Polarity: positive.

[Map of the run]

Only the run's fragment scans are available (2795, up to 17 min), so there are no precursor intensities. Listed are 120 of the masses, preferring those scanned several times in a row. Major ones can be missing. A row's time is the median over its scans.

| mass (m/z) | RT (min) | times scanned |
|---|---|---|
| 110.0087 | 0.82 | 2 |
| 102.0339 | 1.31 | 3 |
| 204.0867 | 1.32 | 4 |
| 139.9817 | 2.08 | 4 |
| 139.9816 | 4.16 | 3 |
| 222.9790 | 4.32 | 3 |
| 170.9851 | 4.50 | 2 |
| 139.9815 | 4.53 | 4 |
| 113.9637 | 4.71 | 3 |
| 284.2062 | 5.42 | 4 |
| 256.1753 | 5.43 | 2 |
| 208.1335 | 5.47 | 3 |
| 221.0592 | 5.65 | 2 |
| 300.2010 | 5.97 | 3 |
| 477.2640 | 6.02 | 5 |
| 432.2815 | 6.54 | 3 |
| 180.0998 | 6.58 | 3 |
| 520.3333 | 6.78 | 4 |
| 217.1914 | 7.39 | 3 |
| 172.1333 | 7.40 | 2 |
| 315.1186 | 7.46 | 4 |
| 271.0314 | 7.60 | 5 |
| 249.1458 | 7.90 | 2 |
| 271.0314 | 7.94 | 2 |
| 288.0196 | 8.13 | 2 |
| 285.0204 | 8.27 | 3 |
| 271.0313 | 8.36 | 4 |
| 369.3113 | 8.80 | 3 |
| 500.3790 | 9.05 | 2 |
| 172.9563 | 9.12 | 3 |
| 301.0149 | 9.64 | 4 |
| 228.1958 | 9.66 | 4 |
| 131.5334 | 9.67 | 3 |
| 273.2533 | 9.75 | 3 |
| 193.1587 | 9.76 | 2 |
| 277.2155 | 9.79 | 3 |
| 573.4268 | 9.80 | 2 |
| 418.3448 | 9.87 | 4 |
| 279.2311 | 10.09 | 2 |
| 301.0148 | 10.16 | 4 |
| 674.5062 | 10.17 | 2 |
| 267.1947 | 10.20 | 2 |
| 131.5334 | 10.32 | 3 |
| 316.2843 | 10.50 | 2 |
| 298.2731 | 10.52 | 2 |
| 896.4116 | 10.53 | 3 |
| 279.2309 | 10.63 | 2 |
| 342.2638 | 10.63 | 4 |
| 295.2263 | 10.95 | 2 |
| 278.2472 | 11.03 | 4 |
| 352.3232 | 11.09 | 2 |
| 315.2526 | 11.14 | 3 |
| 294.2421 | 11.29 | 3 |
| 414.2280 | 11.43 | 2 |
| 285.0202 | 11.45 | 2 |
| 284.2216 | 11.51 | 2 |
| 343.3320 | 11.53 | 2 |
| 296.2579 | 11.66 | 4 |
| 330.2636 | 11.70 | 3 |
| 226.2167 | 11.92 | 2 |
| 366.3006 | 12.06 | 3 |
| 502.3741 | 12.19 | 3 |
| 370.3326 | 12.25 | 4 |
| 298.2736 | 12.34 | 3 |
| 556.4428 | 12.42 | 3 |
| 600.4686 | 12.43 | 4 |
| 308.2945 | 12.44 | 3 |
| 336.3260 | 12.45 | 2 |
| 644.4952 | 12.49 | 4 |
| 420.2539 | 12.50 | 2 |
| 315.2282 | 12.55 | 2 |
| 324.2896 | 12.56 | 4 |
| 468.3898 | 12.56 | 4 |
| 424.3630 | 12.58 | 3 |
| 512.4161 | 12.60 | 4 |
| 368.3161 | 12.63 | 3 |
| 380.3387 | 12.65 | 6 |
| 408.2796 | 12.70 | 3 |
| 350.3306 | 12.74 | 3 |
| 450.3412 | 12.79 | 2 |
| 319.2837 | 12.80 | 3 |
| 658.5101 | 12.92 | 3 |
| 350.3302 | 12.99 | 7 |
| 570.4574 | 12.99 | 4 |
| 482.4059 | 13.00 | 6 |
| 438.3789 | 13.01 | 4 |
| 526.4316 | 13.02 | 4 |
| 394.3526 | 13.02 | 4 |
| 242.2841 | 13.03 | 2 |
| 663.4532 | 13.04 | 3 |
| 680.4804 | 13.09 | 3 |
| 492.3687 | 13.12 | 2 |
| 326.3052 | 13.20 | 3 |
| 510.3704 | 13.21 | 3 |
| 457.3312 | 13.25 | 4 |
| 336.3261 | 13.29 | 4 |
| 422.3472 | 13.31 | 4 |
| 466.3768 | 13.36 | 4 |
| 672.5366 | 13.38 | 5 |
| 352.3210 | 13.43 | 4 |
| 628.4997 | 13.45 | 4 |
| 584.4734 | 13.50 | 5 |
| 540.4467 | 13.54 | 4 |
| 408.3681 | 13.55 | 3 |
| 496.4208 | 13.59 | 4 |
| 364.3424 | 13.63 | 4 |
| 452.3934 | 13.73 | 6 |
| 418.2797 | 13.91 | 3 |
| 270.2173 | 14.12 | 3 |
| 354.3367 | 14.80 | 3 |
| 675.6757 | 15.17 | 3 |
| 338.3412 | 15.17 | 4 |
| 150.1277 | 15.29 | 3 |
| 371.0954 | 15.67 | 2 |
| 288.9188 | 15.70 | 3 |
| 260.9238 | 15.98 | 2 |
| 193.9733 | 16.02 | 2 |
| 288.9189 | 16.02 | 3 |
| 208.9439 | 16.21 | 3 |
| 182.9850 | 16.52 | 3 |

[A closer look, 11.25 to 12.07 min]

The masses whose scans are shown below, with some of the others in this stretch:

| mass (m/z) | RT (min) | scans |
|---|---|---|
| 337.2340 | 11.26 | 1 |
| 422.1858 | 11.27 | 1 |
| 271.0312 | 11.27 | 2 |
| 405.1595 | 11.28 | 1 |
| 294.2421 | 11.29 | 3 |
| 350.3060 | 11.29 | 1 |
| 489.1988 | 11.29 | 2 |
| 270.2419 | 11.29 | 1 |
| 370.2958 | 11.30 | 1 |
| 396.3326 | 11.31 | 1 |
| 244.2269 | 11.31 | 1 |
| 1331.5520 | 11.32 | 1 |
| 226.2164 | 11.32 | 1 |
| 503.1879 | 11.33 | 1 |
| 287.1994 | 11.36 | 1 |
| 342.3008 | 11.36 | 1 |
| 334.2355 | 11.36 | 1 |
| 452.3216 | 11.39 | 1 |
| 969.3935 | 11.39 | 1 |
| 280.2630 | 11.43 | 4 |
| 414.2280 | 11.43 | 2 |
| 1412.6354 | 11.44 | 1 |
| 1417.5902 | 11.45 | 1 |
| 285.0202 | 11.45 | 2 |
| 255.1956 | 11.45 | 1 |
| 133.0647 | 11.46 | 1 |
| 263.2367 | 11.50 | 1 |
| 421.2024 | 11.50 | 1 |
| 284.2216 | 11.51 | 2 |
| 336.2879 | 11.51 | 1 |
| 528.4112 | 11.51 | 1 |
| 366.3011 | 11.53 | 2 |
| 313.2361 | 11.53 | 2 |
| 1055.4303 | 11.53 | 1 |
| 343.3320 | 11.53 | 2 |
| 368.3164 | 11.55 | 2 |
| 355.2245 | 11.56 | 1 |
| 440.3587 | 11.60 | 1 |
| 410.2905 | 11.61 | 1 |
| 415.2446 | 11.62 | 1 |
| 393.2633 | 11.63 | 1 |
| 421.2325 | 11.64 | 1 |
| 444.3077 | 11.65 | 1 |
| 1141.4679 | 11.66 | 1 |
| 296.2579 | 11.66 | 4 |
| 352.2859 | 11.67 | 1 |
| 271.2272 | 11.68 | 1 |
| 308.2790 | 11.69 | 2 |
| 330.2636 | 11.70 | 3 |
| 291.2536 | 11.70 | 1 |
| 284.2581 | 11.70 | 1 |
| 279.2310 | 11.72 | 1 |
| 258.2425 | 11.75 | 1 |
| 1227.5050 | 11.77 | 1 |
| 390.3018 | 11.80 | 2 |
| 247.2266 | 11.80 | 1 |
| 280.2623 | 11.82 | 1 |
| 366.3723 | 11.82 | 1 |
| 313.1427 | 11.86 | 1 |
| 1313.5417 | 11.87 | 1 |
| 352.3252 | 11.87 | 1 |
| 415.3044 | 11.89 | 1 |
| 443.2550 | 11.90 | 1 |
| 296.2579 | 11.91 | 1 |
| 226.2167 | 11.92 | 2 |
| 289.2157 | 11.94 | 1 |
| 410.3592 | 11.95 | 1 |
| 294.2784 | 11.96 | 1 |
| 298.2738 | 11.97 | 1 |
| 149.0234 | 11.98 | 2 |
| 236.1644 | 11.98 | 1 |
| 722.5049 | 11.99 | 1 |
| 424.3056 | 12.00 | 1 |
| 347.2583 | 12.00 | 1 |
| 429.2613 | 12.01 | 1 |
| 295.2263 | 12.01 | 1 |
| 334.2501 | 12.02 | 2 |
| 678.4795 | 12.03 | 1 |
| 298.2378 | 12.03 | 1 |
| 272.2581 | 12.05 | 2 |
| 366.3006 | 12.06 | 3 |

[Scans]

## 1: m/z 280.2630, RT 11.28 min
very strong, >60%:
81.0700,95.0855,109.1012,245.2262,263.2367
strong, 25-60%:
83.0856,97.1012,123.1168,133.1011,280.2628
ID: Ion formula C18H34NO+; adduct and structure open. Likely class: Fatty Acyls.
Peak formulas, by exact mass:
280.2628 precursor
263.2367 C18H31O+ (NH3 lost)
245.2262 C18H29+ (H2O + NH3 lost)
133.1011 C10H13+
123.1168 C9H15+ (C9H19NO lost)
109.1012 C8H13+ (C10H21NO lost)
97.1012 C7H13+ (C11H21NO lost)
95.0855 C7H11+ (C11H23NO lost)
83.0856 C6H11+ (C12H23NO lost)
81.0700 C6H9+ (C12H25NO lost)

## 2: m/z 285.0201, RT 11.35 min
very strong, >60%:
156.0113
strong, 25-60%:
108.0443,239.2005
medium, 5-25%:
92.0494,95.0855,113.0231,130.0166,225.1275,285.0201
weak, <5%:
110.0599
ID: Likely Sulfachloropyridazine, Nc1ccc(S(=O)(=O)Nc2ccc(Cl)nn2)cc1 or a close isomer (C10H9ClN4O2S, [M+H]+). Likely class: Benzene and substituted derivatives.
Possible structures for C10H9ClN4O2S [M+H]+ (probability):
Sulfachloropyridazine, Nc1ccc(S(=O)(=O)Nc2ccc(Cl)nn2)cc1, p=0.43
Sulfaclozine, Nc1ccc(S(=O)(=O)Nc2cncc(Cl)n2)cc1, p=0.04
none of these, p=0.53
Peak formulas, by exact mass:
285.0201 precursor
156.0113 C6H6NO2S+ (C4H4ClN3 lost)
130.0166 C4H5ClN3+ (C6H5NO2S lost)
110.0599 C6H8NO+ (C4H2ClN3OS lost)
108.0443 C6H6NO+ (C4H4ClN3OS lost)
92.0494 C6H6N+ (C4H4ClN3O2S lost)

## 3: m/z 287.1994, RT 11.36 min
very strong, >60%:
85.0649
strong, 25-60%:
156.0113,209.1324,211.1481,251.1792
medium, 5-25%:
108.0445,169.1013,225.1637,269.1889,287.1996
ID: Ion formula C19H27O2+; adduct and structure open.
Peak formulas, by exact mass:
287.1996 precursor
269.1889 C19H25O+ (H2O lost)
251.1792 C19H23+ (2 H2O lost)
225.1637 C17H21+ (C2H6O2 lost)
211.1481 C16H19+ (C3H8O2 lost)
209.1324 C16H17+
169.1013 C13H13+ (C6H14O2 lost)
85.0649 C5H9O+

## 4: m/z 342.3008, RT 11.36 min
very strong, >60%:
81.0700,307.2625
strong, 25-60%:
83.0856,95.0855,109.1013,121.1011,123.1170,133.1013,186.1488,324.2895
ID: Ion formula C20H40NO3+; adduct and structure open.
Peak formulas, by exact mass:
324.2895 C20H38NO2+ (H2O lost)
307.2625 C20H35O2+ (H2O + NH3 lost)
186.1488 C10H20NO2+ (C10H20O lost)
133.1013 C10H13+
123.1170 C9H15+
121.1011 C9H13+
109.1013 C8H13+
95.0855 C7H11+
83.0856 C6H11+
81.0700 C6H9+

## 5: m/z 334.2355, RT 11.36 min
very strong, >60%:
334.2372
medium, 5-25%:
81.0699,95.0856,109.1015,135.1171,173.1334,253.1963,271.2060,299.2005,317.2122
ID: Likely formula C20H28O3 ([M+NH4]+, ion C20H32NO3+). A better scan would help confirm this.
Peak formulas, by exact mass:
334.2372 precursor
317.2122 C20H29O3+ (NH3 lost)
299.2005 C20H27O2+ (H2O + NH3 lost)
271.2060 C19H27O+ (CH5NO2 lost)
253.1963 C19H25+
173.1334 C13H17+ (C7H15NO3 lost)
135.1171 C10H15+ (C10H17NO3 lost)
109.1015 C8H13+
95.0856 C7H11+
81.0699 C6H9+

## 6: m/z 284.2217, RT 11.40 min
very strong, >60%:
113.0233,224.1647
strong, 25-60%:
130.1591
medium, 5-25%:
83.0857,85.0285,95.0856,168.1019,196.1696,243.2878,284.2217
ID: Likely formula C16H29NO3 ([M+H]+, ion C16H30NO3+).
Peak formulas, by exact mass:
284.2217 precursor
224.1647 C13H22NO2+ (C3H8O lost)
196.1696 C12H22NO+ (C4H8O2 lost)
168.1019 C9H14NO2+ (C7H16O lost)
130.1591 C8H20N+ (C8H10O3 lost)
113.0233 C5H5O3+ (C11H25N lost)
95.0856 C7H11+ (C9H19NO3 lost)
85.0285 C4H5O2+ (C12H25NO lost)
83.0857 C6H11+

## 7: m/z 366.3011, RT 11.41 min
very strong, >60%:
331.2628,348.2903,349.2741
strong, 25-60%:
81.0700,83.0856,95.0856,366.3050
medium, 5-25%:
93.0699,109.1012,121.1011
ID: Ion formula C22H40NO3+; adduct and structure open.
Peak formulas, by exact mass:
349.2741 C22H37O3+ (NH3 lost)
348.2903 C22H38NO2+ (H2O lost)
331.2628 C22H35O2+ (H2O + NH3 lost)
121.1011 C9H13+
109.1012 C8H13+
95.0856 C7H11+
93.0699 C7H9+
83.0856 C6H11+
81.0700 C6H9+

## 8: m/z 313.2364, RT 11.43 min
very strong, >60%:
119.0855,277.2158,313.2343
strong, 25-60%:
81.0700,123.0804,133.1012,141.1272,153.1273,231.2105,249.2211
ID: Level 3: related to the [M+H]+ ion of Nephromopsic acid, CCCCCCCCCCCCCC1OC(=O)C(C)C1C(=O)O, with -CH2 (-14.0157 Da). (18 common, 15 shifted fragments) That gives C18H32O4 ([M+H]+). Treat the relationship as a lead only.
Peak formulas, by exact mass:
313.2343 precursor
277.2158 C18H29O2+ (2 H2O lost)
249.2211 C17H29O+ (CH2O2 + H2O lost)
231.2105 C17H27+
133.1012 C10H13+
123.0804 C8H11O+ (C10H22O3 lost)
119.0855 C9H11+
81.0700 C6H9+

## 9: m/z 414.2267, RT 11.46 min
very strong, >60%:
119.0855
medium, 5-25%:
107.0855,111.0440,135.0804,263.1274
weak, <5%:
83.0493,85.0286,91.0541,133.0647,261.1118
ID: Ion formula C24H32NO5+; adduct and structure open.
Peak formulas, by exact mass:
263.1274 C15H19O4+ (C9H13NO lost)
135.0804 C9H11O+
119.0855 C9H11+
111.0440 C6H7O2+
107.0855 C8H11+
83.0493 C5H7O+

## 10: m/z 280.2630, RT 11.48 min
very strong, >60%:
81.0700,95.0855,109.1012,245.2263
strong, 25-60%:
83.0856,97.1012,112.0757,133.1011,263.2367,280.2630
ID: Ion formula C18H34NO+; adduct and structure open. May be an in-source fragment.
Peak formulas, by exact mass:
280.2630 precursor
263.2367 C18H31O+ (NH3 lost)
245.2263 C18H29+ (H2O + NH3 lost)
133.1011 C10H13+
112.0757 C6H10NO+ (C12H24 lost)
109.1012 C8H13+ (C10H21NO lost)
97.1012 C7H13+ (C11H21NO lost)
95.0855 C7H11+ (C11H23NO lost)
83.0856 C6H11+ (C12H23NO lost)
81.0700 C6H9+ (C12H25NO lost)

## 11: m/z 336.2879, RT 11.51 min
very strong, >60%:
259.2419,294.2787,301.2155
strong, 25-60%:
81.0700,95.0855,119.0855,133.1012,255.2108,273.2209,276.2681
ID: Losses from the precursor: C2H2O to 294.2787, C2H4O2 to 276.2681. Low-mass fragments fit 133.1012 C10H13+, 119.0855 C9H11+, 95.0855 C7H11+, 81.0700 C6H9+. No formula scored well. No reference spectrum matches.

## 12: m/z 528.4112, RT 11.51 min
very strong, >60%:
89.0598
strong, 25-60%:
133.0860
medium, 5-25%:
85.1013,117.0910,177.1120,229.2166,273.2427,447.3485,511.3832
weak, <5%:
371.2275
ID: [M+NH4]+ of C26H54O9; a weak lead is CCCCCCCCCCOCCOCCOCCOCCOCCOCCOCCOCCO or something close to it. Likely class: Organooxygen compounds.
Peak formulas, by exact mass:
511.3832 C26H55O9+ (NH3 lost)
371.2275 C16H35O9+ (C10H23N lost)
273.2427 C16H33O3+
229.2166 C14H29O2+
177.1120 C8H17O4+
133.0860 C6H13O3+
117.0910 C6H13O2+
89.0598 C4H9O2+
85.1013 C6H13+

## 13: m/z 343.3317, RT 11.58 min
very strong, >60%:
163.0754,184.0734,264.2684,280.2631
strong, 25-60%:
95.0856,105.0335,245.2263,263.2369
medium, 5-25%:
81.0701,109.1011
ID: Low-mass fragments fit 109.1011 C8H13+, 95.0856 C7H11+, 81.0701 C6H9+. No formula scored well. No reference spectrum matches.

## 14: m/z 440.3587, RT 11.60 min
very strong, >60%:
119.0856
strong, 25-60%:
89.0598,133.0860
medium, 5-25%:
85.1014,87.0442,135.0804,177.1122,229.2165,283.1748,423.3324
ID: Likely formula C22H46O7 ([M+NH4]+, ion C22H50NO7+).
Possible structures for C22H46O7 [M+NH4]+ (probability):
CCCCCCCCCCOCCOCCOCCOCCOCCOCCO, p=0.38
none of these, p=0.62
Peak formulas, by exact mass:
423.3324 C22H47O7+ (NH3 lost)
283.1748 C12H27O7+ (C10H23N lost)
229.2165 C14H29O2+
177.1122 C8H17O4+
135.0804 C9H11O+
133.0860 C6H13O3+
119.0856 C9H11+
89.0598 C4H9O2+
87.0442 C4H7O2+
85.1014 C6H13+

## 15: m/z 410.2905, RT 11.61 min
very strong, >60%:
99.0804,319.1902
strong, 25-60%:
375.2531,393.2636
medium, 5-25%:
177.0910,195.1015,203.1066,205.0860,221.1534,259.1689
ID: Likely formula C23H36O5 ([M+NH4]+, ion C23H40NO5+).
Peak formulas, by exact mass:
393.2636 C23H37O5+ (NH3 lost)
375.2531 C23H35O4+ (H2O + NH3 lost)
221.1534 C14H21O2+ (C9H19NO3 lost)
205.0860 C12H13O3+
203.1066 C13H15O2+
195.1015 C11H15O3+
177.0910 C11H13O2+
99.0804 C6H11O+

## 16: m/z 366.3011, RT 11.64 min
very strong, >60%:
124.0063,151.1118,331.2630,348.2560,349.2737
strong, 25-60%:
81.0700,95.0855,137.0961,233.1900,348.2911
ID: Tentative composition C22H40NO3+.
Peak formulas, by exact mass:
349.2737 C22H37O3+ (NH3 lost)
348.2911 C22H38NO2+ (H2O lost)
331.2630 C22H35O2+ (H2O + NH3 lost)
233.1900 C16H25O+ (C6H15NO2 lost)
151.1118 C10H15O+
137.0961 C9H13O+
95.0855 C7H11+
81.0700 C6H9+

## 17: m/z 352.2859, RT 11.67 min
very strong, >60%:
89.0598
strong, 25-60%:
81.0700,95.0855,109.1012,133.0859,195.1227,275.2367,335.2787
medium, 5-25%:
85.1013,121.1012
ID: Tentative composition C21H38NO3+.
Peak formulas, by exact mass:
275.2367 C19H31O+ (C2H7NO2 lost)
121.1012 C9H13+
109.1012 C8H13+
95.0855 C7H11+
85.1013 C6H13+
81.0700 C6H9+

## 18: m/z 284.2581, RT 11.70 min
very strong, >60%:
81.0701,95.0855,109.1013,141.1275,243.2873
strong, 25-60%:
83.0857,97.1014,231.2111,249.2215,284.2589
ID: Tentative composition C17H34NO2+.
Peak formulas, by exact mass:
284.2589 precursor
249.2215 C17H29O+ (H2O + NH3 lost)
231.2111 C17H27+ (2 H2O + NH3 lost)
141.1275 C9H17O+ (C8H17NO lost)
109.1013 C8H13+ (C9H21NO2 lost)
97.1014 C7H13+ (C10H21NO2 lost)
95.0855 C7H11+ (C10H23NO2 lost)
83.0857 C6H11+
81.0701 C6H9+

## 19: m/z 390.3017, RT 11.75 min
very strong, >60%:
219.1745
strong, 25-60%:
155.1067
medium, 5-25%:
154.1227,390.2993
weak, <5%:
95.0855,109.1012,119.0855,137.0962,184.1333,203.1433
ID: Likely formula C24H39NO3 ([M+H]+, ion C24H40NO3+). Likely class: Benzene and substituted derivatives.
Peak formulas, by exact mass:
390.2993 precursor
219.1745 C15H23O+ (C9H17NO2 lost)
203.1433 C14H19O+ (C10H21NO2 lost)
155.1067 C9H15O2+
154.1227 C9H16NO+

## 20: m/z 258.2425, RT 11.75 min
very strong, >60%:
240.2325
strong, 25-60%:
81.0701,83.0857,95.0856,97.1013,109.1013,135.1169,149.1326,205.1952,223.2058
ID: Ion formula C15H32NO2+; adduct and structure open.
Peak formulas, by exact mass:
240.2325 C15H30NO+ (H2O lost)
223.2058 C15H27O+ (H2O + NH3 lost)
205.1952 C15H25+ (2 H2O + NH3 lost)
135.1169 C10H15+
109.1013 C8H13+
97.1013 C7H13+ (C8H19NO2 lost)
95.0856 C7H11+
83.0857 C6H11+ (C9H21NO2 lost)
81.0701 C6H9+

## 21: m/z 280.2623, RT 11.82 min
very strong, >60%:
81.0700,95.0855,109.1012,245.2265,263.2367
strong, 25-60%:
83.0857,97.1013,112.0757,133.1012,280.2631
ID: Likely the lipid FA 18:2 amide (C18H33NO, [M+H]+).
Peak formulas, by exact mass:
280.2631 precursor
263.2367 C18H31O+ (NH3 lost)
245.2265 C18H29+ (H2O + NH3 lost)
133.1012 C10H13+
112.0757 C6H10NO+ (C12H24 lost)
109.1012 C8H13+ (C10H21NO lost)
97.1013 C7H13+ (C11H21NO lost)
95.0855 C7H11+ (C11H23NO lost)
83.0857 C6H11+ (C12H23NO lost)
81.0700 C6H9+ (C12H25NO lost)

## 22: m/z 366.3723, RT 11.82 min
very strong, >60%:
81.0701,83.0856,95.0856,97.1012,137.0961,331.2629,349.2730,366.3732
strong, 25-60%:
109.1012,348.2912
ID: Ion formula C24H48NO+; adduct and structure open.
Peak formulas, by exact mass:
366.3732 precursor
137.0961 C9H13O+
109.1012 C8H13+
97.1012 C7H13+
95.0856 C7H11+
83.0856 C6H11+
81.0701 C6H9+

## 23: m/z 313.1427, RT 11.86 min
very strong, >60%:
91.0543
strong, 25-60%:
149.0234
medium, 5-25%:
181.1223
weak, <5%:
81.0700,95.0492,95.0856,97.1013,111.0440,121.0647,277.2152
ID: Ion formula C19H21O4+; adduct and structure open. Likely class: Benzene and substituted derivatives.
Peak formulas, by exact mass:
181.1223 C11H17O2+ (C8H4O2 lost)
149.0234 C8H5O3+ (C11H16O lost)
91.0543 C7H7+

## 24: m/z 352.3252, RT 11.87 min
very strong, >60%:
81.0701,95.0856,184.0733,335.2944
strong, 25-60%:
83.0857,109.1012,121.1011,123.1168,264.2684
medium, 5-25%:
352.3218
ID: Low-mass fragments fit 123.1168 C9H15+, 121.1011 C9H13+, 109.1012 C8H13+, 95.0856 C7H11+, 83.0857 C6H11+, 81.0701 C6H9+. No formula scored well. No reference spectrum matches.

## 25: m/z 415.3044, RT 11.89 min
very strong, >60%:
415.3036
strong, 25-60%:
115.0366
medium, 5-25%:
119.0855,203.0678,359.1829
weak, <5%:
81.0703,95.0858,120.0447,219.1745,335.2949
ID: Low-mass fragments fit 119.0855 C9H11+, 95.0858 C7H11+, 81.0703 C6H9+. No formula scored well. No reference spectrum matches.

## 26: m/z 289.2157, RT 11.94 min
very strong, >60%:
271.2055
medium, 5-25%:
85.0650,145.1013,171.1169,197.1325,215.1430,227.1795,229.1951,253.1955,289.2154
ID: Ion formula C19H29O2+; adduct and structure open.
Peak formulas, by exact mass:
289.2154 precursor
271.2055 C19H27O+ (H2O lost)
253.1955 C19H25+ (2 H2O lost)
229.1951 C17H25+ (C2H4O2 lost)
227.1795 C17H23+ (C2H6O2 lost)
215.1430 C15H19O+ (C4H10O lost)
171.1169 C13H15+ (C6H14O2 lost)
145.1013 C11H13+ (C8H16O2 lost)
85.0650 C5H9O+

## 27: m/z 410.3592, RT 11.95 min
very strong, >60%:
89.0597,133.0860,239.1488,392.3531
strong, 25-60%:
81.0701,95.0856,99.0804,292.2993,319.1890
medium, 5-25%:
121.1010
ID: Low-mass fragments fit 133.0860 C6H13O3+, 121.1010 C9H13+, 95.0856 C7H11+, 89.0597 C4H9O2+, 81.0701 C6H9+. No formula scored well. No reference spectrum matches.

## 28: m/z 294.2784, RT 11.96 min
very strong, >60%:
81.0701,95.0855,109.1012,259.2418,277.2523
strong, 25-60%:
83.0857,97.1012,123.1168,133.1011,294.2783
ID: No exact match. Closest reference: FA 18:1 amide ([M+H]+ 282.2791), shifted by +12.0000 (+C). 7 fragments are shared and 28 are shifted. That gives C19H35NO ([M+H]+). The link is tentative.
Peak formulas, by exact mass:
294.2783 precursor
277.2523 C19H33O+ (NH3 lost)
259.2418 C19H31+ (H2O + NH3 lost)
133.1011 C10H13+
123.1168 C9H15+ (C10H21NO lost)
109.1012 C8H13+ (C11H23NO lost)
97.1012 C7H13+ (C12H23NO lost)
95.0855 C7H11+ (C12H25NO lost)
83.0857 C6H11+
81.0701 C6H9+

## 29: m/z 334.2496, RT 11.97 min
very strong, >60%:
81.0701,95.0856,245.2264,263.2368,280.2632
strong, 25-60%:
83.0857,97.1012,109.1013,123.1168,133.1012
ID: Low-mass fragments fit 133.1012 C10H13+, 123.1168 C9H15+, 109.1013 C8H13+, 97.1012 C7H13+, 95.0856 C7H11+, 83.0857 C6H11+, 81.0701 C6H9+. No formula scored well. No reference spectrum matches.

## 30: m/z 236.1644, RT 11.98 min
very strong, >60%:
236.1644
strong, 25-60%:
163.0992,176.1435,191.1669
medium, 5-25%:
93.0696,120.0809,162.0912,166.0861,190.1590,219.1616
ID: Ion formula C14H22NO2+; adduct and structure open.
Peak formulas, by exact mass:
236.1644 precursor
219.1616 C14H21NO+•
191.1669 C13H21N+•
190.1590 C13H20N+ (CH2O2 lost)
176.1435 C12H18N+ (C2H4O2 lost)
166.0861 C9H12NO2+ (C5H10 lost)
163.0992 C10H13NO+•
162.0912 C10H12NO+ (C4H10O lost)
120.0809 C8H10N+ (C6H12O2 lost)
93.0696 C7H9+ (C7H13NO2 lost)

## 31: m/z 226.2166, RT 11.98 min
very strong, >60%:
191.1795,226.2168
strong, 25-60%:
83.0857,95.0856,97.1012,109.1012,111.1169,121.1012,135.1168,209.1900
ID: Tentative composition C14H28NO+.
Peak formulas, by exact mass:
226.2168 precursor
209.1900 C14H25O+ (NH3 lost)
191.1795 C14H23+ (H2O + NH3 lost)
121.1012 C9H13+
111.1169 C8H15+ (C6H13NO lost)
109.1012 C8H13+ (C6H15NO lost)
97.1012 C7H13+ (C7H15NO lost)
95.0856 C7H11+ (C7H17NO lost)
83.0857 C6H11+ (C8H17NO lost)

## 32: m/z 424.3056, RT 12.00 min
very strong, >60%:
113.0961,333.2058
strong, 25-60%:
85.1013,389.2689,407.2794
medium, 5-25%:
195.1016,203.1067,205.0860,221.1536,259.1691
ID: Likely formula C24H38O5 ([M+NH4]+, ion C24H42NO5+).
Peak formulas, by exact mass:
407.2794 C24H39O5+ (NH3 lost)
389.2689 C24H37O4+ (H2O + NH3 lost)
221.1536 C14H21O2+
205.0860 C12H13O3+
203.1067 C13H15O2+
195.1016 C11H15O3+
113.0961 C7H13O+
85.1013 C6H13+

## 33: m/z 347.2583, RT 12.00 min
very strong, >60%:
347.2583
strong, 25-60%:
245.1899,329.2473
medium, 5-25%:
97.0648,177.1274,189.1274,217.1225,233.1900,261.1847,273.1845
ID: Ion formula C22H35O3+; adduct and structure open.
Peak formulas, by exact mass:
347.2583 precursor
329.2473 C22H33O2+ (H2O lost)
273.1845 C18H25O2+ (C4H10O lost)
261.1847 C17H25O2+ (C5H10O lost)
245.1899 C17H25O+ (C5H10O2 lost)
233.1900 C16H25O+ (C6H10O2 lost)
217.1225 C14H17O2+ (C8H18O lost)
189.1274 C13H17O+ (C9H18O2 lost)
177.1274 C12H17O+ (C10H18O2 lost)
97.0648 C6H9O+

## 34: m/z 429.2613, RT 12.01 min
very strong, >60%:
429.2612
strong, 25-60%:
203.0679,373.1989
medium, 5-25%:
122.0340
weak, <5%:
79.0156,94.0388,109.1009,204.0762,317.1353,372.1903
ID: Appears at about the same time as scan 32, and the two masses fit one molecule, C24H38O5, as [M+NH4]+ there and [M+Na]+ here. So this ion is probably C24H38NaO5+.
Peak formulas, by exact mass:
429.2612 precursor
373.1989 C20H30NaO5+ (C4H8 lost)
372.1903 C20H29NaO5+•
317.1353 C16H22NaO5+ (C8H16 lost)
203.0679 C10H12NaO3+
109.1009 C8H13+

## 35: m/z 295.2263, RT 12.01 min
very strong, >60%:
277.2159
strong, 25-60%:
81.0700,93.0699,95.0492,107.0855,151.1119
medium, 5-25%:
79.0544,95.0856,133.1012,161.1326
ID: Likely formula C18H30O3 ([M+H]+, ion C18H31O3+). Likely class: Fatty Acyls.
Peak formulas, by exact mass:
277.2159 C18H29O2+ (H2O lost)
161.1326 C12H17+ (C6H14O3 lost)
151.1119 C10H15O+ (C8H16O2 lost)
133.1012 C10H13+ (C8H18O3 lost)
107.0855 C8H11+ (C10H20O3 lost)
95.0856 C7H11+
95.0492 C6H7O+
93.0699 C7H9+
81.0700 C6H9+
79.0544 C6H7+

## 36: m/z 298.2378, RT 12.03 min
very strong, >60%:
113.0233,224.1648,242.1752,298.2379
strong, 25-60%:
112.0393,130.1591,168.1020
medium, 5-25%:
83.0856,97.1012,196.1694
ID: Likely formula C17H31NO3 ([M+H]+, ion C17H32NO3+). Likely class: Fatty Acyls.
Peak formulas, by exact mass:
298.2379 precursor
242.1752 C13H24NO3+ (C4H8 lost)
224.1648 C13H22NO2+ (C4H10O lost)
196.1694 C12H22NO+ (C5H10O2 lost)
168.1020 C9H14NO2+ (C8H18O lost)
130.1591 C8H20N+ (C9H12O3 lost)
113.0233 C5H5O3+ (C12H27N lost)
112.0393 C5H6NO2+ (C12H26O lost)
97.1012 C7H13+
83.0856 C6H11+

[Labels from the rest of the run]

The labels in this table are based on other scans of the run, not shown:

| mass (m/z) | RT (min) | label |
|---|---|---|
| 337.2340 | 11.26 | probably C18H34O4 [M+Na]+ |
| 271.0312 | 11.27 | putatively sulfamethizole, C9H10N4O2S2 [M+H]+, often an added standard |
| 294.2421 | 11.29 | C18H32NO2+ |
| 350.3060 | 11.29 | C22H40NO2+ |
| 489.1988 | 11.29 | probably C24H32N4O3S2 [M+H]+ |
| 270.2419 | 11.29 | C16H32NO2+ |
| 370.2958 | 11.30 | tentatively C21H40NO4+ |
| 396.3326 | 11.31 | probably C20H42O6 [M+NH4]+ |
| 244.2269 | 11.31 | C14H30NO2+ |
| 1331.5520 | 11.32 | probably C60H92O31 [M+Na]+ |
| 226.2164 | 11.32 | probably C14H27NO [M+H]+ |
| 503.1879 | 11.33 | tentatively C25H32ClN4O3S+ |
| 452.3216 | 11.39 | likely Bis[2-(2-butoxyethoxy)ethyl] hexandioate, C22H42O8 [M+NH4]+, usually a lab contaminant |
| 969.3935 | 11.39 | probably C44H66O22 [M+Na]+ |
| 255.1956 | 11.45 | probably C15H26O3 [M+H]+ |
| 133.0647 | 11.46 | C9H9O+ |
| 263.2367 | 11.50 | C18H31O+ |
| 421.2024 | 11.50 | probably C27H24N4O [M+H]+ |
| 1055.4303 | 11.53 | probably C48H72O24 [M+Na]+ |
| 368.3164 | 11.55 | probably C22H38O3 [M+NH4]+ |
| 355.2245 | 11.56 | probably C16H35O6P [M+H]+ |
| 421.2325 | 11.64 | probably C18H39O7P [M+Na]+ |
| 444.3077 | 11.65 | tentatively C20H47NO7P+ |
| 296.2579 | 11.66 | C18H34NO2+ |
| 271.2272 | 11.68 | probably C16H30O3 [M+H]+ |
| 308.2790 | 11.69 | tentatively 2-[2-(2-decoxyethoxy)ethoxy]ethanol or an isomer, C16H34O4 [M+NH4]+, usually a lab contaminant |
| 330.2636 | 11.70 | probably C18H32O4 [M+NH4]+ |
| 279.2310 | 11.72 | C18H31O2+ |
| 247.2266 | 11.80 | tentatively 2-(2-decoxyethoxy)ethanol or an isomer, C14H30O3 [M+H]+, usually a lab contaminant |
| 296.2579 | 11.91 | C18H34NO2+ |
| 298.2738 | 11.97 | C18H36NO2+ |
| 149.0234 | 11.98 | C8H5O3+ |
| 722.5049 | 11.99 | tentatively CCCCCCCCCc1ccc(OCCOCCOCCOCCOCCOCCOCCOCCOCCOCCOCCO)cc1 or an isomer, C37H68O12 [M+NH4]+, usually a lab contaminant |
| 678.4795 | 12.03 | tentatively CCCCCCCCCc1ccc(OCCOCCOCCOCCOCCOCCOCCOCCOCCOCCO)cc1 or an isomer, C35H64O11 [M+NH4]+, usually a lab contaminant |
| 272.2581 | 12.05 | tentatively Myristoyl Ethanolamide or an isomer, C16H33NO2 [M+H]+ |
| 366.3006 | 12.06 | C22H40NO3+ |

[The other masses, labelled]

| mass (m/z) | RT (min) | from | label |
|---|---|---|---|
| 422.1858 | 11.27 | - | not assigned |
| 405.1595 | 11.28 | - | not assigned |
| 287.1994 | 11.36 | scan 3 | C19H27O2+ |
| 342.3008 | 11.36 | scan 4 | C20H40NO3+ |
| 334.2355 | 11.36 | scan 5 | probably C20H28O3 [M+NH4]+ |
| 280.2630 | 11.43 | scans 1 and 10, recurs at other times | C18H34NO+ (perhaps background, or a peak's tail) |
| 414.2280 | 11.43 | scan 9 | C24H32NO5+ |
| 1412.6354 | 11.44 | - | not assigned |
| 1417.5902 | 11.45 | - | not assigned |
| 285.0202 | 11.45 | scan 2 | likely Sulfachloropyridazine or an isomer, C10H9ClN4O2S [M+H]+, often an added standard |
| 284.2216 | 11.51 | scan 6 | probably C16H29NO3 [M+H]+ |
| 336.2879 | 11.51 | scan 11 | not assigned |
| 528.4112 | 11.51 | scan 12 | tentatively CCCCCCCCCCOCCOCCOCCOCCOCCOCCOCCOCCO or an isomer, C26H54O9 [M+NH4]+, usually a lab contaminant |
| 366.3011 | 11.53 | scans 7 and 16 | C22H40NO3+ |
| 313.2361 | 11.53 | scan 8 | probably C18H32O4 [M+H]+ |
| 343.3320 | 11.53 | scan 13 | not assigned |
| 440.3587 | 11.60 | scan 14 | probably C22H46O7 [M+NH4]+ |
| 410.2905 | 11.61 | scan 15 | probably C23H36O5 [M+NH4]+ |
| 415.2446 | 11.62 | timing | probably [M+Na]+ of the molecule that gives 410.2905 (C23H36O5) |
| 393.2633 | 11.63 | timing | probably [M+H]+ of the molecule that gives 410.2905 (C23H36O5) |
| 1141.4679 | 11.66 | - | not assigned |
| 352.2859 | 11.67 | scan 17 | tentatively C21H38NO3+ |
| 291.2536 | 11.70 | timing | probably [M+H]+ of the molecule that gives 308.2790 (tentatively 2-[2-(2-decoxyethoxy)ethoxy]ethanol or an isomer), usually a lab contaminant |
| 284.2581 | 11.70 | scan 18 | tentatively C17H34NO2+ |
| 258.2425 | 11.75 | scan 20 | C15H32NO2+ |
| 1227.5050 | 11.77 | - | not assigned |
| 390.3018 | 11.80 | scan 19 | probably C24H39NO3 [M+H]+ |
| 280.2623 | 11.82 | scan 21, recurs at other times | likely FA 18:2 amide, C18H33NO [M+H]+ (perhaps background, or a peak's tail) |
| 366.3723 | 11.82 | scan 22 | C24H48NO+ |
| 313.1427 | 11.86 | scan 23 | C19H21O4+ |
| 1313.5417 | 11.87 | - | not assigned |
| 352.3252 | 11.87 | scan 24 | not assigned |
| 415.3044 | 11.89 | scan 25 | not assigned |
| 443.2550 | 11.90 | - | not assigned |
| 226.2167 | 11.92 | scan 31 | tentatively C14H28NO+ |
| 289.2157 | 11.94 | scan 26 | C19H29O2+ |
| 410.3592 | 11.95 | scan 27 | not assigned |
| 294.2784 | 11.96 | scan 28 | probably C19H35NO [M+H]+ |
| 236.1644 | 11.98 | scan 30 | C14H22NO2+ |
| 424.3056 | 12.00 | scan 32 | probably C24H38O5 [M+NH4]+ |
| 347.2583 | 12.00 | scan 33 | C22H35O3+ |
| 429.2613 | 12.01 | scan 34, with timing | probably [M+Na]+ of the molecule that gives 424.3056 (C24H38O5) |
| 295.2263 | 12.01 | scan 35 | probably C18H30O3 [M+H]+ |
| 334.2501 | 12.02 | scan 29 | not assigned |
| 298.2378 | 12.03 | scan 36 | probably C17H31NO3 [M+H]+ |

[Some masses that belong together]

- At 11.61 min, 3 masses probably come from one molecule, C23H36O5: 410.2905 [M+NH4]+, 393.2633 [M+H]+ and 415.2446 [M+Na]+.
- At 11.69 min, 2 masses probably come from one molecule, tentatively 2-[2-(2-decoxyethoxy)ethoxy]ethanol or an isomer (C16H34O4), usually a lab contaminant: 308.2790 [M+NH4]+ and 291.2536 [M+H]+.
- At 12.00 min, 2 masses probably come from one molecule, C24H38O5: 424.3056 [M+NH4]+ and 429.2613 [M+Na]+.